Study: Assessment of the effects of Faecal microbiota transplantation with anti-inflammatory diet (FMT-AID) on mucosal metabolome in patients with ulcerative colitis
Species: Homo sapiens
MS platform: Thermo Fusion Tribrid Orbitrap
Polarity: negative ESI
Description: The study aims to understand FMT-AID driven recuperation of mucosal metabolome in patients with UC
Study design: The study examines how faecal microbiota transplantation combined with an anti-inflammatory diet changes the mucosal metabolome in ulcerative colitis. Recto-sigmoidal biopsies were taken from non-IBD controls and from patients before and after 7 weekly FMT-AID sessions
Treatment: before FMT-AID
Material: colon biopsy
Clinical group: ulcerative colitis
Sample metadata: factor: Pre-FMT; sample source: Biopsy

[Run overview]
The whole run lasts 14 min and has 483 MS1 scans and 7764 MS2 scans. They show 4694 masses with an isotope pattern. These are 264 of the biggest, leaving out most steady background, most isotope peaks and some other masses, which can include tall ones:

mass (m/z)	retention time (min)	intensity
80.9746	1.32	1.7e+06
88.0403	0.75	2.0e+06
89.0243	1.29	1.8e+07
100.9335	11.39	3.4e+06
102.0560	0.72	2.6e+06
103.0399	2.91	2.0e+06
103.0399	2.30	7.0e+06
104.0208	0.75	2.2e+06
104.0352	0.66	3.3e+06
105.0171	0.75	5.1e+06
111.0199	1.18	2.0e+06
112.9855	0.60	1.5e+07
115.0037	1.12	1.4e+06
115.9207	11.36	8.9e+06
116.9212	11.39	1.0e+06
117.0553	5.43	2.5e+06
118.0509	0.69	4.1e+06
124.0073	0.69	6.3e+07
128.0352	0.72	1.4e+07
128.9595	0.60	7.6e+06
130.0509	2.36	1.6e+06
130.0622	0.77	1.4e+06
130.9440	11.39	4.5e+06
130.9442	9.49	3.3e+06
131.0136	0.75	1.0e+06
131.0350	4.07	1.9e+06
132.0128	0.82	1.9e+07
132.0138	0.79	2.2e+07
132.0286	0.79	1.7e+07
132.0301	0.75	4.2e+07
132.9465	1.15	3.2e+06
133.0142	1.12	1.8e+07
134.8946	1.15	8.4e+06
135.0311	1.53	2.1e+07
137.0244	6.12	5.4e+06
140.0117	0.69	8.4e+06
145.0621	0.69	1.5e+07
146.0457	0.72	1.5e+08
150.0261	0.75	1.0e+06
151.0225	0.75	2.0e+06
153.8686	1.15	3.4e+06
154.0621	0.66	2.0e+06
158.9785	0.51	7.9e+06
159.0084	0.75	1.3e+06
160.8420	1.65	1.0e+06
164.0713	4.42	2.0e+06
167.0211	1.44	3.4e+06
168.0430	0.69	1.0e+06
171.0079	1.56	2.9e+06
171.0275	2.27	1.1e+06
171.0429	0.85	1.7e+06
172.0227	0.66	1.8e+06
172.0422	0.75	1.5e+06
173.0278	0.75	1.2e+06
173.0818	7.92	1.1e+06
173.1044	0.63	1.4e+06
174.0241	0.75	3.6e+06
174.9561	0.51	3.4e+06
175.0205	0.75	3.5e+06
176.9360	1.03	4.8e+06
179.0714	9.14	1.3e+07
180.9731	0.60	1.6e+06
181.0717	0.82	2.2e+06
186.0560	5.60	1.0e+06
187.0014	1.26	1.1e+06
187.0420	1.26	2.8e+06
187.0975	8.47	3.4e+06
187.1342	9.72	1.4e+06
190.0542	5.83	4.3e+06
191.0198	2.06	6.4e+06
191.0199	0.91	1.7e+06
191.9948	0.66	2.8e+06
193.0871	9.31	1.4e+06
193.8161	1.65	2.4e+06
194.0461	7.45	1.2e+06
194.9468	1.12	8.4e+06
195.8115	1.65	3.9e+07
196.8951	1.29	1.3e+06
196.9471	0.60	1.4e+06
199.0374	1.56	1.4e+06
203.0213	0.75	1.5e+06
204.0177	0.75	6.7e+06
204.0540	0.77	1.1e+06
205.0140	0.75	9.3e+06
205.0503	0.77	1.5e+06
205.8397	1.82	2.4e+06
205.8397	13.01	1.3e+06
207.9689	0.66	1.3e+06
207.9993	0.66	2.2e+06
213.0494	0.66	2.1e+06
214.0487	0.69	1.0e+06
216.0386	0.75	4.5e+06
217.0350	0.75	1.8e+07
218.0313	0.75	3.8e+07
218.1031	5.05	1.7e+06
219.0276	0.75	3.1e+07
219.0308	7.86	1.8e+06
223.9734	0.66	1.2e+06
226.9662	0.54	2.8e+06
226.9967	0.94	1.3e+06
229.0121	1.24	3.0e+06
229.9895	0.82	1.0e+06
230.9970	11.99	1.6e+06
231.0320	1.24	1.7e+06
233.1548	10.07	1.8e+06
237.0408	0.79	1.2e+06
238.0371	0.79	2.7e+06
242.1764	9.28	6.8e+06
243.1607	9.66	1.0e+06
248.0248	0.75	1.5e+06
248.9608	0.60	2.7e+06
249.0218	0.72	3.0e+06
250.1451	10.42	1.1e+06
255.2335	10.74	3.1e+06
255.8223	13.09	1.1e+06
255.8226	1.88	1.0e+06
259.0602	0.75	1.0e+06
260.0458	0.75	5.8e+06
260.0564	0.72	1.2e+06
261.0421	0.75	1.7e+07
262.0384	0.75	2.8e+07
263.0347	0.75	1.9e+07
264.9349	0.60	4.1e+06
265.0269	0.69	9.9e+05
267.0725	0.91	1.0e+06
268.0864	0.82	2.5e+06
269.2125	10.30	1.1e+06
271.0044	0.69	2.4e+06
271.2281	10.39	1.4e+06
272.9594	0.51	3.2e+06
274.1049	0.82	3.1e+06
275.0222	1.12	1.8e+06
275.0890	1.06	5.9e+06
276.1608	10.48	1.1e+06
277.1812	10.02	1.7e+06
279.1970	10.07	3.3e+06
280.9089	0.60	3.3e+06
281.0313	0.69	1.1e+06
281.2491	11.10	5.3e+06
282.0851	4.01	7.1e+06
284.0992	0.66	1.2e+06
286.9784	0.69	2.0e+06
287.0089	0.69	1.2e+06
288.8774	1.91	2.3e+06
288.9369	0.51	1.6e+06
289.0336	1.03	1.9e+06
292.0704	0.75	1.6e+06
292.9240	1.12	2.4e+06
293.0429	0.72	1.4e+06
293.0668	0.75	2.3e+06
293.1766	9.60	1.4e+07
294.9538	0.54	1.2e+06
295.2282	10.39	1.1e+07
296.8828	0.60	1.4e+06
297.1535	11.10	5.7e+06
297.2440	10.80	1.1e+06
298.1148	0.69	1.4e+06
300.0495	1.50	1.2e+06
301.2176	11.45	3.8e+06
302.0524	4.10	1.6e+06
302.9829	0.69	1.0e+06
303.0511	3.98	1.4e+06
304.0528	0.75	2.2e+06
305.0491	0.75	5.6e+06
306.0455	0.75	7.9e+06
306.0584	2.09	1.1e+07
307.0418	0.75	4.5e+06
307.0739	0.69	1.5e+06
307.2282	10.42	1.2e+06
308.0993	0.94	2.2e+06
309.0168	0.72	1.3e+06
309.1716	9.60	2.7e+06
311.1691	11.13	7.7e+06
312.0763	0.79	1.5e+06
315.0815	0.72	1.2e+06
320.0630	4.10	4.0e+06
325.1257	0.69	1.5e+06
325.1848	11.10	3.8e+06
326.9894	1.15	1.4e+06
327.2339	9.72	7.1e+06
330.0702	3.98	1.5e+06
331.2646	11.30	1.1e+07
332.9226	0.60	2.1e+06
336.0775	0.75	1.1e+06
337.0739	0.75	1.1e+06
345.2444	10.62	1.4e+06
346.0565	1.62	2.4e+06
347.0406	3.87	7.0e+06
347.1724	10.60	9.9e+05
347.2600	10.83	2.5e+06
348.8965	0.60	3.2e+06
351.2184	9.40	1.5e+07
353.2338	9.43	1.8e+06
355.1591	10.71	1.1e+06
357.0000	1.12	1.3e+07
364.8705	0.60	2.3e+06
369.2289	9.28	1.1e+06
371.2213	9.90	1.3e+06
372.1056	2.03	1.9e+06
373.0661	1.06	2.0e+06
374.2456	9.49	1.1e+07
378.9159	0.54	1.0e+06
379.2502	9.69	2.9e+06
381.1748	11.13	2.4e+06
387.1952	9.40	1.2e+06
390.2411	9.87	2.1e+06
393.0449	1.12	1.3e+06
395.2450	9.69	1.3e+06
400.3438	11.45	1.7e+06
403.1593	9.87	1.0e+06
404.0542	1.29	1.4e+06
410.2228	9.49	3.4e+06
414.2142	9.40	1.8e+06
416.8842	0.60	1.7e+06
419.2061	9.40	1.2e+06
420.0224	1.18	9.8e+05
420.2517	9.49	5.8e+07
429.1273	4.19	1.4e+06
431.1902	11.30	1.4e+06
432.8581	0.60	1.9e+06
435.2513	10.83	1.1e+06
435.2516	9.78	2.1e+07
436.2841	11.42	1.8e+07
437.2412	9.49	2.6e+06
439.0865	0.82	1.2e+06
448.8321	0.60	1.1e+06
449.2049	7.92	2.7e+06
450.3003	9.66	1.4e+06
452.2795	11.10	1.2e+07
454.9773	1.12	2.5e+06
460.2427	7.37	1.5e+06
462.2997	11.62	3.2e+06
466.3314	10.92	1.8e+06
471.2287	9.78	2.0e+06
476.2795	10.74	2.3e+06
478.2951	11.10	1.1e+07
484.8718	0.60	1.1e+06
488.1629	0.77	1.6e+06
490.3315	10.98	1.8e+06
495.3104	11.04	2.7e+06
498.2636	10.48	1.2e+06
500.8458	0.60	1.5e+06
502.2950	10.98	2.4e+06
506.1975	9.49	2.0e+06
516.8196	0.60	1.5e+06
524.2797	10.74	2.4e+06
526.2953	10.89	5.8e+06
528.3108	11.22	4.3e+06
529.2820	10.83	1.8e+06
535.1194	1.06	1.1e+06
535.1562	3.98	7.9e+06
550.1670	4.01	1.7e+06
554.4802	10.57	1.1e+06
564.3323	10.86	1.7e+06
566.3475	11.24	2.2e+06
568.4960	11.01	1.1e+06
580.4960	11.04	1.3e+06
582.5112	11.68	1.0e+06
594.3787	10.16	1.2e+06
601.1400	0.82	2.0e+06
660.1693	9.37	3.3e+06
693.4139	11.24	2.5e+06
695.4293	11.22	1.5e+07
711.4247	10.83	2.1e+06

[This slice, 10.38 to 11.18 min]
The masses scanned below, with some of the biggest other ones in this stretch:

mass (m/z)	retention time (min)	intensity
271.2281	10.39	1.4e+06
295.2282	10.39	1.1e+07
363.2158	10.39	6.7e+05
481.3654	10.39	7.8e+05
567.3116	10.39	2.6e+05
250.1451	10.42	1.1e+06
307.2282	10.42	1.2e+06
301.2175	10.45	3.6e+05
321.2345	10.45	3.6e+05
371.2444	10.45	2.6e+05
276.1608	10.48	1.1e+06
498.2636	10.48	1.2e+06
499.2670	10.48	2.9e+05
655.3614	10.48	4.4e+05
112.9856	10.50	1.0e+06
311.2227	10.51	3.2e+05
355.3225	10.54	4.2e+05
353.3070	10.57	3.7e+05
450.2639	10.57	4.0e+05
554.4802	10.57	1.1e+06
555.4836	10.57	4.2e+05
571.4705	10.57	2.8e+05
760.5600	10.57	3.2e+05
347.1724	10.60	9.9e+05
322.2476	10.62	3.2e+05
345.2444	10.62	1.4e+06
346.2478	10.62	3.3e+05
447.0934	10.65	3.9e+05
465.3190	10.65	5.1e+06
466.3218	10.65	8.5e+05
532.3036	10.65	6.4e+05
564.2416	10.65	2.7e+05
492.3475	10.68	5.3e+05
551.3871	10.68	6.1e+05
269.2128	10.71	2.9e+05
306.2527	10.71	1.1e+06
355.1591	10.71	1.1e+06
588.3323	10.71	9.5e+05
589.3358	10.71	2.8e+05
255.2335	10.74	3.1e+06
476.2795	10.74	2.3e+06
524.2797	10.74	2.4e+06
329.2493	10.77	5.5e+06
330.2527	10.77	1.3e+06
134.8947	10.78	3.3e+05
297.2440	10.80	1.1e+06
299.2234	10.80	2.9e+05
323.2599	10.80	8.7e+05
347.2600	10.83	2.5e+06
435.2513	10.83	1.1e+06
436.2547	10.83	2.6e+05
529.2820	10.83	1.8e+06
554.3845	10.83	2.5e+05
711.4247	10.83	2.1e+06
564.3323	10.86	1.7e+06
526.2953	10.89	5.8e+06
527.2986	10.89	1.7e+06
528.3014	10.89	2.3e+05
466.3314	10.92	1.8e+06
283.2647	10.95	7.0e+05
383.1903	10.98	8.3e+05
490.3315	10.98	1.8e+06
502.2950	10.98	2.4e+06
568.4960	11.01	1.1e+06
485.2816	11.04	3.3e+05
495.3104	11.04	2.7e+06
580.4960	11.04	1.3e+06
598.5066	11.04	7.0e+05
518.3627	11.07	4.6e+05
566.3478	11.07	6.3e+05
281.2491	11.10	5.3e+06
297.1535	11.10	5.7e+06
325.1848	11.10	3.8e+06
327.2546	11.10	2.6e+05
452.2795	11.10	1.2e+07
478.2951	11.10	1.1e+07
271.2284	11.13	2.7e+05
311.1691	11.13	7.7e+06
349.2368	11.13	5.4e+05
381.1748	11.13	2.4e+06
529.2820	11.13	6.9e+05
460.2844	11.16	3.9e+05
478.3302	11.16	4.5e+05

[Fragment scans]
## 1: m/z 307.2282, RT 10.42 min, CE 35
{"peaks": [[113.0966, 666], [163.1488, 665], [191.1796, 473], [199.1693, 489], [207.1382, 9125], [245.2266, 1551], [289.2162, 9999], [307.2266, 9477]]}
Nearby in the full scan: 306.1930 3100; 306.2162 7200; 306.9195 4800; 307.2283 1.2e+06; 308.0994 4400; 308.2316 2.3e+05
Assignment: Tentatively the lipid FA 19:3;O (C19H32O3, [M-H]-).
Peak assignments: 307.2266 C19H31O3- (precursor) | 289.2162 C19H29O2- (H2O lost) | 245.2266 C18H29- (CH2O3 lost) | 207.1382 C13H19O2- | 199.1693 C12H23O2- | 191.1796 C14H23- | 163.1488 C12H19- | 113.0966 C7H13O-

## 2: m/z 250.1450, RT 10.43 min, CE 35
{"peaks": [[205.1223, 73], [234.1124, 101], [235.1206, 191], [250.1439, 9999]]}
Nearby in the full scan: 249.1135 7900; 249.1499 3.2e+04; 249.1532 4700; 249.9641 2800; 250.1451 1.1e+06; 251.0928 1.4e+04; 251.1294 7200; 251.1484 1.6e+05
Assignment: [M-H]- of C14H21NO3; best candidate, uncertain: 2,6-Di-tert-butyl-4-nitrophenol, CC(C)(C)c1cc([N+](=O)[O-])cc(C(C)(C)C)c1O.
Ranked candidates for C14H21NO3 [M-H]-: 0.50 2,6-Di-tert-butyl-4-nitrophenol, CC(C)(C)c1cc([N+](=O)[O-])cc(C(C)(C)C)c1O | 0.06 2,4-di-tert-butyl-6-nitrophenol, CC(C)(C)c1cc([N+](=O)[O-])c(O)c(C(C)(C)C)c1 | 0.44 something else
Peak assignments: 250.1439 C14H20NO3- (precursor) | 235.1206 C13H17NO3-• | 234.1124 C13H16NO3- (CH4 lost) | 205.1223 C13H17O2- (CH3NO lost)

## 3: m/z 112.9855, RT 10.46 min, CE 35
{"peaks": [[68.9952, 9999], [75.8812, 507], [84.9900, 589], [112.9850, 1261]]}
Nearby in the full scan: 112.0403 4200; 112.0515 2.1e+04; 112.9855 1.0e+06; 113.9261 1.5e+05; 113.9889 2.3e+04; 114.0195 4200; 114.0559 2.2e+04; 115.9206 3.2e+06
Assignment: [M-H]- of C2HF3O2; best candidate, uncertain: Trifluoroacetic acid, O=C(O)C(F)(F)F.
Ranked candidates for C2HF3O2 [M-H]-: 0.51 Trifluoroacetic acid, O=C(O)C(F)(F)F | 0.15 2,2-difluoro-2-hydroxyacetyl fluoride, O=C(F)C(O)(F)F | 0.04 difluoromethyl carbonofluoridate, O=C(F)OC(F)F | 0.30 something else
Peak assignments: 112.9850 C2F3O2- (precursor) | 84.9900 CF3O- (CO lost) | 68.9952 CF3- (CO2 lost)

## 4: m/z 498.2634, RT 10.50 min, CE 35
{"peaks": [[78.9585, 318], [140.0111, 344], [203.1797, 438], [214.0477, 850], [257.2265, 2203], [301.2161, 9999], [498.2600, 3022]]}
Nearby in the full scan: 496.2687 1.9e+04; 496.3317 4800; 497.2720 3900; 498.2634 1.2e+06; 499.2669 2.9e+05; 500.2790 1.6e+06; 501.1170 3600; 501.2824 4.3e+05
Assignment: Likely the lipid LPE 18:2 (C23H44NO7P, [M+Na-2H]-). Another ion of the same compound would help confirm this.
Peak assignments: 498.2600 C23H42NNaO7P- (precursor) | 301.2161 C20H29O2- | 257.2265 C19H29- | 203.1797 C15H23-

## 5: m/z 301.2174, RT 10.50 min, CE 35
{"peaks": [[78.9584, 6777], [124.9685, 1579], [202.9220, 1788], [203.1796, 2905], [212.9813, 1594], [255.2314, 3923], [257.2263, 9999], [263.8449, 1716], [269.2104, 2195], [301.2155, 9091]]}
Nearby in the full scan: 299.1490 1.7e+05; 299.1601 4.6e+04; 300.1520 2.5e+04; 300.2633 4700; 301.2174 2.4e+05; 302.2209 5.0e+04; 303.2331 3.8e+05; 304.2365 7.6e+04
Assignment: Tentative composition C20H29O2-. May be an in-source fragment.

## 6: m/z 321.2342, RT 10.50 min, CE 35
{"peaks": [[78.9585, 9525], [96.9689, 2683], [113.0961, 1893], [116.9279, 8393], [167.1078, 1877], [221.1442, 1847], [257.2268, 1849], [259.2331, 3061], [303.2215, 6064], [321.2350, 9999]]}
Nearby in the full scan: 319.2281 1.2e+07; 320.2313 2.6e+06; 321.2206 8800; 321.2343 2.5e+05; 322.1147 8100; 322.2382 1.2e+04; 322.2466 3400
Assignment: Neutral losses: H2O to 303.2215.

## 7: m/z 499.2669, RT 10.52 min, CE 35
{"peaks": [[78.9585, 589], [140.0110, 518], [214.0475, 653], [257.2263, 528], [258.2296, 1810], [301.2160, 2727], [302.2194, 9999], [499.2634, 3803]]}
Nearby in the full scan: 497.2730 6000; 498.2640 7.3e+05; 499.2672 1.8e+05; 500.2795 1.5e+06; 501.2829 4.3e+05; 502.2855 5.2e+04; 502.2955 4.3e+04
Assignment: Ion formula C25H41NO7P-; adduct and structure open. The selected precursor is its M+1 isotope peak.

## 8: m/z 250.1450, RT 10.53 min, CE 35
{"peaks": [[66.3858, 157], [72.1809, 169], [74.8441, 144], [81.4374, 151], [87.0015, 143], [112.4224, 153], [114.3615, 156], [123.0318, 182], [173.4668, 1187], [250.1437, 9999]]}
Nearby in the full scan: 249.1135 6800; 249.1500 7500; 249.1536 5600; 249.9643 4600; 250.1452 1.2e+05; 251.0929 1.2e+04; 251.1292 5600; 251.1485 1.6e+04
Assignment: Tentative composition C14H20NO3-. This scan alone may not settle the call.

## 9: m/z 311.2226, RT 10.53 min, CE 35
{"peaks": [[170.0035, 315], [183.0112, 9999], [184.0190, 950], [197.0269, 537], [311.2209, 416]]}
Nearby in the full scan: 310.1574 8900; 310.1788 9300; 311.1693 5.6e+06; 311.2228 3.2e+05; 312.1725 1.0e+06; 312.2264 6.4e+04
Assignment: Ion formula C18H31O4-; adduct and structure open. The spectrum may be mixed.

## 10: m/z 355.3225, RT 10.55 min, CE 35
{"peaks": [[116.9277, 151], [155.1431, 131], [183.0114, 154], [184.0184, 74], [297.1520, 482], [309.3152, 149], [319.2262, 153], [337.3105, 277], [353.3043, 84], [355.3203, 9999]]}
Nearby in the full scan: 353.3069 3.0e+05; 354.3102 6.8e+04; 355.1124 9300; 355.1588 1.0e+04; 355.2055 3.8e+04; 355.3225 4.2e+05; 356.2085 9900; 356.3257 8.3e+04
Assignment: Ion formula C22H43O3-; adduct and structure open.

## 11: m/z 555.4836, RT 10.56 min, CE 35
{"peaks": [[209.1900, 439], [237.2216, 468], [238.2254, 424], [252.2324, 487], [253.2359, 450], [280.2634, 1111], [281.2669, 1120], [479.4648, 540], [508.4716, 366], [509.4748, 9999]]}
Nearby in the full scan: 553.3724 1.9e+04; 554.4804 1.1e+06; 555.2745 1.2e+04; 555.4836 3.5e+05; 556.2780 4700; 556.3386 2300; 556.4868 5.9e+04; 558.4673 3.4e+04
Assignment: Ion formula C33H64NO5-; adduct and structure open. The selected precursor is its M+1 isotope peak.

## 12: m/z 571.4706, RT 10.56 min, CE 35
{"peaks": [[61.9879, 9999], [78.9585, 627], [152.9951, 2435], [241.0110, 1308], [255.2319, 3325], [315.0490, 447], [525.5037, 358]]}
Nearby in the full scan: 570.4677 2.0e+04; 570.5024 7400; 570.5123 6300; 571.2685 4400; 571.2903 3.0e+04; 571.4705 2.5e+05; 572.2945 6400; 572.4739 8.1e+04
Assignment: Tentative formulas, best first: C32H63N2O6-, score 0.37.

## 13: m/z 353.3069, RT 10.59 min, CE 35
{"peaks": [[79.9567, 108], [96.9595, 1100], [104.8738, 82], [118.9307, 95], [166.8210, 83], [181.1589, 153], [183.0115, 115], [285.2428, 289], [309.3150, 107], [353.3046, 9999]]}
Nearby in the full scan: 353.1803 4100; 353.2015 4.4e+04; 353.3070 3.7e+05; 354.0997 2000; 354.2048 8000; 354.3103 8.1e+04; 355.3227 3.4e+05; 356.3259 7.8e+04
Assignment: Tentative composition C22H41O3-.

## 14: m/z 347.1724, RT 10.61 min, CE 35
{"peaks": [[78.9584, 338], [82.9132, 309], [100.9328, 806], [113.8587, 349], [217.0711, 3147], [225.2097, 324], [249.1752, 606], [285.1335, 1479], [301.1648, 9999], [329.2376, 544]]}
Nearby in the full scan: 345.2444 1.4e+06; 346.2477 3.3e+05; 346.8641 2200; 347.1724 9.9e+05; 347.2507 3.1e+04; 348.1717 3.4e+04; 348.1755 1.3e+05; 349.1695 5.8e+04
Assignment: Tentative composition C16H27O8-. This scan alone may not settle the call.
Peak assignments: 301.1648 C15H25O6- (CH2O2 lost) | 285.1335 C14H21O6- (C2H6O2 lost) | 217.0711 C9H13O6-

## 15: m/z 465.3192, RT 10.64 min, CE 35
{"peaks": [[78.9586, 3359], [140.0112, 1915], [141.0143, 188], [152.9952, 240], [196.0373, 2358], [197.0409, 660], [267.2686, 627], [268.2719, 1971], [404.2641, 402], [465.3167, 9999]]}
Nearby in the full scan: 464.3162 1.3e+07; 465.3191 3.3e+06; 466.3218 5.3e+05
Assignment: Ion formula C23H47NO6P-; adduct and structure open. The selected precursor is its M+1 isotope peak.

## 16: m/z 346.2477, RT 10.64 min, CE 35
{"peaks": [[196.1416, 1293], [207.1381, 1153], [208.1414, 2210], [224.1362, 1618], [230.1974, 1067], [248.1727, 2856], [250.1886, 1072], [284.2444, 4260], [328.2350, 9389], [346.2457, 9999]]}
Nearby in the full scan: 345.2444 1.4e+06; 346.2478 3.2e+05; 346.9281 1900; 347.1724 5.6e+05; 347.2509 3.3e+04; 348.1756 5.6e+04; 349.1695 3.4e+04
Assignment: Tentative composition C22H33O3-. The selected precursor is its M+1 isotope peak.

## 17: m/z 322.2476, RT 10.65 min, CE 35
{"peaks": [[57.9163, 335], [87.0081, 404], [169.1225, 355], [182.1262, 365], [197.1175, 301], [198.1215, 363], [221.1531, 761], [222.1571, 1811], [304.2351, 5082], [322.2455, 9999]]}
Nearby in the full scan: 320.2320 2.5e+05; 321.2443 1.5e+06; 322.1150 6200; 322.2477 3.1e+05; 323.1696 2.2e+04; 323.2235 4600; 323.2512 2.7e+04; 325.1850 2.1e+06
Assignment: Ion formula C20H33O3-; adduct and structure open. The selected precursor is its M+1 isotope peak.

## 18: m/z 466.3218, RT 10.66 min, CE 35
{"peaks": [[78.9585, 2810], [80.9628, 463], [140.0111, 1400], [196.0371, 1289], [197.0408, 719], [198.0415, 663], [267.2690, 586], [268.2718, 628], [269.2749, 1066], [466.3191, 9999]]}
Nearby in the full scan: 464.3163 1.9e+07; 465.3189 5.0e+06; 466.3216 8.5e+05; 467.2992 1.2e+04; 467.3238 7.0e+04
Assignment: Likely the lipid LPE O-18:1 (C23H48NO6P, [M-H]-). The selected precursor is its M+2 isotope peak.

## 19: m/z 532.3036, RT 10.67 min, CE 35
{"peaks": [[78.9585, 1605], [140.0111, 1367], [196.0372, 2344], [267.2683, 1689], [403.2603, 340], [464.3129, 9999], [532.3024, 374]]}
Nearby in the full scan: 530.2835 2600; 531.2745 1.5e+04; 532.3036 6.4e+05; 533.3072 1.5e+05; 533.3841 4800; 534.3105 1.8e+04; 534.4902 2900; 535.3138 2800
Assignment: Tentatively the lipid LPE O-18:1 (C23H48NO6P, [M-H+HCOONa]-). Another ion of the same compound would help confirm this.
Peak assignments: 532.3024 C24H48NNaO8P- (precursor) | 464.3129 C23H47NO6P- (CHNaO2 lost) | 267.2683 C18H35O- | 78.9585 O3P-

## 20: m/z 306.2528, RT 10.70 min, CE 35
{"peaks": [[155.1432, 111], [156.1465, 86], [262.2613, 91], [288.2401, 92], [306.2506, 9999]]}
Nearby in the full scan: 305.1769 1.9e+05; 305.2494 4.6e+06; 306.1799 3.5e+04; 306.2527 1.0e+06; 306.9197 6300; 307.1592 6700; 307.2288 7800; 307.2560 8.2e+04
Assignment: Ion formula C20H33O2-; adduct and structure open. The selected precursor is its M+1 isotope peak.

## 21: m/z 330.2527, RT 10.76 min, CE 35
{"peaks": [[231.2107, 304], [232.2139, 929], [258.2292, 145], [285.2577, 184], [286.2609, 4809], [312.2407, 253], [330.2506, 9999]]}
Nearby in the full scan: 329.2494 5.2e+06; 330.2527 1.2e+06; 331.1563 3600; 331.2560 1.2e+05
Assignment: Tentative composition C22H33O2-. The selected precursor is its M+1 isotope peak.

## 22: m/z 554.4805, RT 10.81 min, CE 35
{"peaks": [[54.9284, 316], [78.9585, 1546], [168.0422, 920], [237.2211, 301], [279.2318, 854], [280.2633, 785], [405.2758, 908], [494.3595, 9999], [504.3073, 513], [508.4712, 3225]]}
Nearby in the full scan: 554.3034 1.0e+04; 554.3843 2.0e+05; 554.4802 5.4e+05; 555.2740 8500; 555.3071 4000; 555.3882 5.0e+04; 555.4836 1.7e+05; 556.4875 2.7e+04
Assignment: Ion formula C33H64NO5-; adduct and structure open. Some main peaks are unassigned, so the spectrum may be mixed.

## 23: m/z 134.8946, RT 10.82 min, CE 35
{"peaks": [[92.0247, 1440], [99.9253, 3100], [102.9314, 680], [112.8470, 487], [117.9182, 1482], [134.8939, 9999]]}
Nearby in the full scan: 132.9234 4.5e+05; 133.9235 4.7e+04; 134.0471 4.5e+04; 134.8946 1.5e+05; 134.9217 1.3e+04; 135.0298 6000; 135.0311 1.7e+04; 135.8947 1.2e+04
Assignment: Likely inorganic or metal-containing ion.

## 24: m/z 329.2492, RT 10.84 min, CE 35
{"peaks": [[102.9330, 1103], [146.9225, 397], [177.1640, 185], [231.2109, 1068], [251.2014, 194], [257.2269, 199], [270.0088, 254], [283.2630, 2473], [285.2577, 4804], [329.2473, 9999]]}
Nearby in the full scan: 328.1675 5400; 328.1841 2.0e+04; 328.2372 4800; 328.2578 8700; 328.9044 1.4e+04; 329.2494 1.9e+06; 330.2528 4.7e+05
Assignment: Likely the lipid FA 22:5 (C22H34O2, [M-H]-).
Peak assignments: 329.2473 C22H33O2- (precursor) | 285.2577 C21H33- (CO2 lost) | 257.2269 C19H29- (C3H4O2 lost) | 251.2014 C16H27O2- (C6H6 lost) | 231.2109 C17H27- (C5H6O2 lost)

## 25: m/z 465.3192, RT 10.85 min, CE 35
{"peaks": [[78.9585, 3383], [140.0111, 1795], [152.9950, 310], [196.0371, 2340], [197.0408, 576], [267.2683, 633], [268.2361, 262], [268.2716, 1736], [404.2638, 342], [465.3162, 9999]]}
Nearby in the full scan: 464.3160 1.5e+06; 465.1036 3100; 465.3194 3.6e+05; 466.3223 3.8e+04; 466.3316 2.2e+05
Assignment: Ion formula C23H47NO6P-; adduct and structure open. The selected precursor is its M+1 isotope peak.

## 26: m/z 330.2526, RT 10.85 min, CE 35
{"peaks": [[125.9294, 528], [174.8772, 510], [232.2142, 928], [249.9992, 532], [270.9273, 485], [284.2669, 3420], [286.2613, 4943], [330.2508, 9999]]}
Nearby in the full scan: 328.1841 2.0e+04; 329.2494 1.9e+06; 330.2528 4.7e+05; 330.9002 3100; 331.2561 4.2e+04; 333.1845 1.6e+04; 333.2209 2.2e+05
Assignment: Ion formula C22H33O2-; adduct and structure open. The selected precursor is its M+1 isotope peak.

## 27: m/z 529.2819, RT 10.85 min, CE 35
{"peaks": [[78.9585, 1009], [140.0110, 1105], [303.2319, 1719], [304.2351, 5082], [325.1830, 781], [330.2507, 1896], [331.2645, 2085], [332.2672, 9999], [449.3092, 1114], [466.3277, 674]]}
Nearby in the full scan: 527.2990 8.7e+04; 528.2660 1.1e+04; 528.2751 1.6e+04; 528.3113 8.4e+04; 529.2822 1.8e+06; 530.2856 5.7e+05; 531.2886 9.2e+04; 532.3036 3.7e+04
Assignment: Tentative composition C30H41O8-. This scan alone may not settle the call. Some main peaks are unassigned, so the spectrum may be mixed.

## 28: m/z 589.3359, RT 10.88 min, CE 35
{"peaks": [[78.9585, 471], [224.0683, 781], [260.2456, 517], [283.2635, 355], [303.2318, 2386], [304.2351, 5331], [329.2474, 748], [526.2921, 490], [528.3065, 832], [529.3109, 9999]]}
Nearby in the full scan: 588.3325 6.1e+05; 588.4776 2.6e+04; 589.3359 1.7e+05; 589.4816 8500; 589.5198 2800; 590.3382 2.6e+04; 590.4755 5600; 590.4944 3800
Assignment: Ion formula C29H51NO9P-; adduct and structure open. The selected precursor is its M+1 isotope peak.

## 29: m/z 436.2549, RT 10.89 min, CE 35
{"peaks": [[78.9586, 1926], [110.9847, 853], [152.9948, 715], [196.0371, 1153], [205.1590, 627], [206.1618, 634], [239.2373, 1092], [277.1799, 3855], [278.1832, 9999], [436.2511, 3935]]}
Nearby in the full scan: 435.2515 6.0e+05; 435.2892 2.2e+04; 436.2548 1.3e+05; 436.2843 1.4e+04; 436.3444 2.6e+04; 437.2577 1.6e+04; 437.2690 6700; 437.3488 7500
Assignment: Ion C23H35N2O6-, likely [M-H]- of C23H36N2O6; structure open. The selected precursor is its M+1 isotope peak.

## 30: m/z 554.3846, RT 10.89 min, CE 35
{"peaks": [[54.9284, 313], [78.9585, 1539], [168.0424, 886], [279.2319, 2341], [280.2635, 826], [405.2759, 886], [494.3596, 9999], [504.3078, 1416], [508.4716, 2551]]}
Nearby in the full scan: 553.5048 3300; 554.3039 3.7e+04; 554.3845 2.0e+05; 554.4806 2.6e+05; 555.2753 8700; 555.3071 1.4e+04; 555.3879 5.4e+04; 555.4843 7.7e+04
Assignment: Tentatively the lipid LPC O-18:0 (C26H56NO6P, [M+HCOO]-). The spectrum may be mixed.
Peak assignments: 494.3596 C25H53NO6P- (C2H4O2 lost) | 405.2759 C21H42O5P- | 280.2635 C18H34NO- | 279.2319 C18H31O2- | 168.0424 C4H11NO4P- | 78.9585 O3P-

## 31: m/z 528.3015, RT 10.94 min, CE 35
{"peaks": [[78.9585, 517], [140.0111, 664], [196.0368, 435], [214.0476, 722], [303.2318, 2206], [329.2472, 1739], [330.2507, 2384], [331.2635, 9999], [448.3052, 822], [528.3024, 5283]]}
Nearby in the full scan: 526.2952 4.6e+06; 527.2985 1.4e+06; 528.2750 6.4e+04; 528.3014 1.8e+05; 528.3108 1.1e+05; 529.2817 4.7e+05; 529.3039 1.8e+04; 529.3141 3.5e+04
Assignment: Tentative composition C27H45NO7P-. The selected precursor is its M+2 isotope peak.

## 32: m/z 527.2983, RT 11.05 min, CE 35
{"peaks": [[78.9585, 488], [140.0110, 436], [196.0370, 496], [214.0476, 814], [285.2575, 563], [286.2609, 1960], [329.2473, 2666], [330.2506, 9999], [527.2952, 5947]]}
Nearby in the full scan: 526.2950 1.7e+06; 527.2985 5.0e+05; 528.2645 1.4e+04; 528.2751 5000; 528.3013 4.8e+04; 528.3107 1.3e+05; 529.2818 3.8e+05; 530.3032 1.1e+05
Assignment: Ion formula C27H45NO7P-; adduct and structure open. The selected precursor is its M+1 isotope peak.

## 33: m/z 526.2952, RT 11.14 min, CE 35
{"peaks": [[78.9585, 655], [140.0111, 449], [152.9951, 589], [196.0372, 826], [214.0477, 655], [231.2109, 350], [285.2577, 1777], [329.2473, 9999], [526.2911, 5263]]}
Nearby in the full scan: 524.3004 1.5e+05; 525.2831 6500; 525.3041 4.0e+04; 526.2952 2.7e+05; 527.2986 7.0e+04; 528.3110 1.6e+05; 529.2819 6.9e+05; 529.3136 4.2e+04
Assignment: Level 3: LPE 22:5 | C27H46NO7P | [M-H]-.
Peak assignments: 526.2911 C27H45NO7P- (precursor) | 329.2473 C22H33O2- | 285.2577 C21H33- | 214.0477 C5H13NO6P- | 196.0372 C5H11NO5P- | 152.9951 C3H6O5P- | 140.0111 C2H7NO4P- | 78.9585 O3P-

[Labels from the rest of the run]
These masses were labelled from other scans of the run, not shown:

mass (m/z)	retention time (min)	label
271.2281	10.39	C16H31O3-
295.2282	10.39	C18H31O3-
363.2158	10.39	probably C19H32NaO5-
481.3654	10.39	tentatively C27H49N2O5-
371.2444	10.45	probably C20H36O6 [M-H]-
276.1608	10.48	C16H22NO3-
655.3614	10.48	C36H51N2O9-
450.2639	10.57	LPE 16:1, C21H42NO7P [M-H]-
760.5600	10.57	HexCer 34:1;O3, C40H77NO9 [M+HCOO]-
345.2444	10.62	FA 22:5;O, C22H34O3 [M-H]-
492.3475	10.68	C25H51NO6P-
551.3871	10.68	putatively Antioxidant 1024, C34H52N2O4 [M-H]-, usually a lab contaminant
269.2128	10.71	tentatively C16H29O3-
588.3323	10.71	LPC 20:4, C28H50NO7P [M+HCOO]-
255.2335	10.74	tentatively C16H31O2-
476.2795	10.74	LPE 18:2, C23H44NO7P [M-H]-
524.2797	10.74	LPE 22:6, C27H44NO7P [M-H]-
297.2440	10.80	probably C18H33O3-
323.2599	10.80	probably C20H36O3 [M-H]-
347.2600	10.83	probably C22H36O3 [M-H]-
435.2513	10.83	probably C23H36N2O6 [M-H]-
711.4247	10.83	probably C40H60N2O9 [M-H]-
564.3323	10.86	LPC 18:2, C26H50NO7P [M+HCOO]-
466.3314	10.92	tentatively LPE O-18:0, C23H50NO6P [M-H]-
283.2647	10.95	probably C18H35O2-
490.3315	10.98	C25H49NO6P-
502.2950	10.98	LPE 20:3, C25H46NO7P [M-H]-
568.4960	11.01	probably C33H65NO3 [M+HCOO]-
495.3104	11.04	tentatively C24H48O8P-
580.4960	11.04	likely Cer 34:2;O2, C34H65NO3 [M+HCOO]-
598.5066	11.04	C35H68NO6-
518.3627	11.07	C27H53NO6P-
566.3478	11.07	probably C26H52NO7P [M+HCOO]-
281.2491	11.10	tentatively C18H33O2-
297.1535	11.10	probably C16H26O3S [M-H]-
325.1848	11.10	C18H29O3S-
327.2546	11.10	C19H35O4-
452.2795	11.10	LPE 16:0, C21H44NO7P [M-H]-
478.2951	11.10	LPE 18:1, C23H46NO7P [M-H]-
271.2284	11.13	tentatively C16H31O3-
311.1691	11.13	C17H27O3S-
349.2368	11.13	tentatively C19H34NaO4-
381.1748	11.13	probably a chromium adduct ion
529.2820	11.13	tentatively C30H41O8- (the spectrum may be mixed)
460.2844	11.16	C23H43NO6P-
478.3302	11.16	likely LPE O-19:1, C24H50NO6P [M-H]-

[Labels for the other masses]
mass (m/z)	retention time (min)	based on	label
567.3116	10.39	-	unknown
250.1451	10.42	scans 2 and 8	tentatively 2,6-Di-tert-butyl-4-nitrophenol, C14H21NO3 [M-H]-, usually a lab contaminant
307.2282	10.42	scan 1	tentatively FA 19:3;O, C19H32O3 [M-H]-
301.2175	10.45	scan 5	tentatively C20H29O2-
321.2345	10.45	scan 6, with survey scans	probably an isotope peak of 319.2282
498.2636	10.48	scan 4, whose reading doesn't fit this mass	unknown
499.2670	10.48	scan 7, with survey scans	probably an isotope peak of 498.2636
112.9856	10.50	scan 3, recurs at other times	tentatively Trifluoroacetic acid, C2HF3O2 [M-H]-, usually a lab contaminant (perhaps background, or a peak's tail)
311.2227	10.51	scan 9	probably C18H31O4- (the spectrum may be mixed)
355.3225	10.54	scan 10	probably C22H43O3-
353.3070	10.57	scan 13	tentatively C22H41O3-
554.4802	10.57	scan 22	probably C33H64NO5- (the spectrum may be mixed)
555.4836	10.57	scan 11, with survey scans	probably an isotope peak of 554.4802
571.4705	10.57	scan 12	unknown
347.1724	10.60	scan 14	tentatively C16H27O8-
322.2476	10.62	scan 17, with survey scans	probably an isotope peak of 321.2442
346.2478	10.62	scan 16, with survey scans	probably an isotope peak of 345.2444
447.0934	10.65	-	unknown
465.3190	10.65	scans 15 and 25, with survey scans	probably an isotope peak of 464.3161
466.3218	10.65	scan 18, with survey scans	probably an isotope peak of 464.3161
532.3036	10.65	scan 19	tentatively LPE O-18:1, C23H48NO6P [M-H+HCOONa]-
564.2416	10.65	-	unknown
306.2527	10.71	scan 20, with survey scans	probably an isotope peak of 305.2493
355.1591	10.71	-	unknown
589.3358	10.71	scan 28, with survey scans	probably an isotope peak of 588.3323
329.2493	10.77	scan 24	likely FA 22:5, C22H34O2 [M-H]-
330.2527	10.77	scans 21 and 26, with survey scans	probably an isotope peak of 329.2493
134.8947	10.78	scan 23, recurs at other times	probably an inorganic or metal-containing ion (perhaps background, or a peak's tail)
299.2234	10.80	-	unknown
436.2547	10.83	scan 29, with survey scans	probably an isotope peak of 435.2513
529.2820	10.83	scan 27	tentatively C30H41O8- (the spectrum may be mixed)
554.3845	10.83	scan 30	tentatively LPC O-18:0, C26H56NO6P [M+HCOO]- (the spectrum may be mixed)
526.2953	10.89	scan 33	LPE 22:5, C27H46NO7P [M-H]-
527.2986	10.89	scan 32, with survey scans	probably an isotope peak of 526.2953
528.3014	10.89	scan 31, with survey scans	probably an isotope peak of 526.2953
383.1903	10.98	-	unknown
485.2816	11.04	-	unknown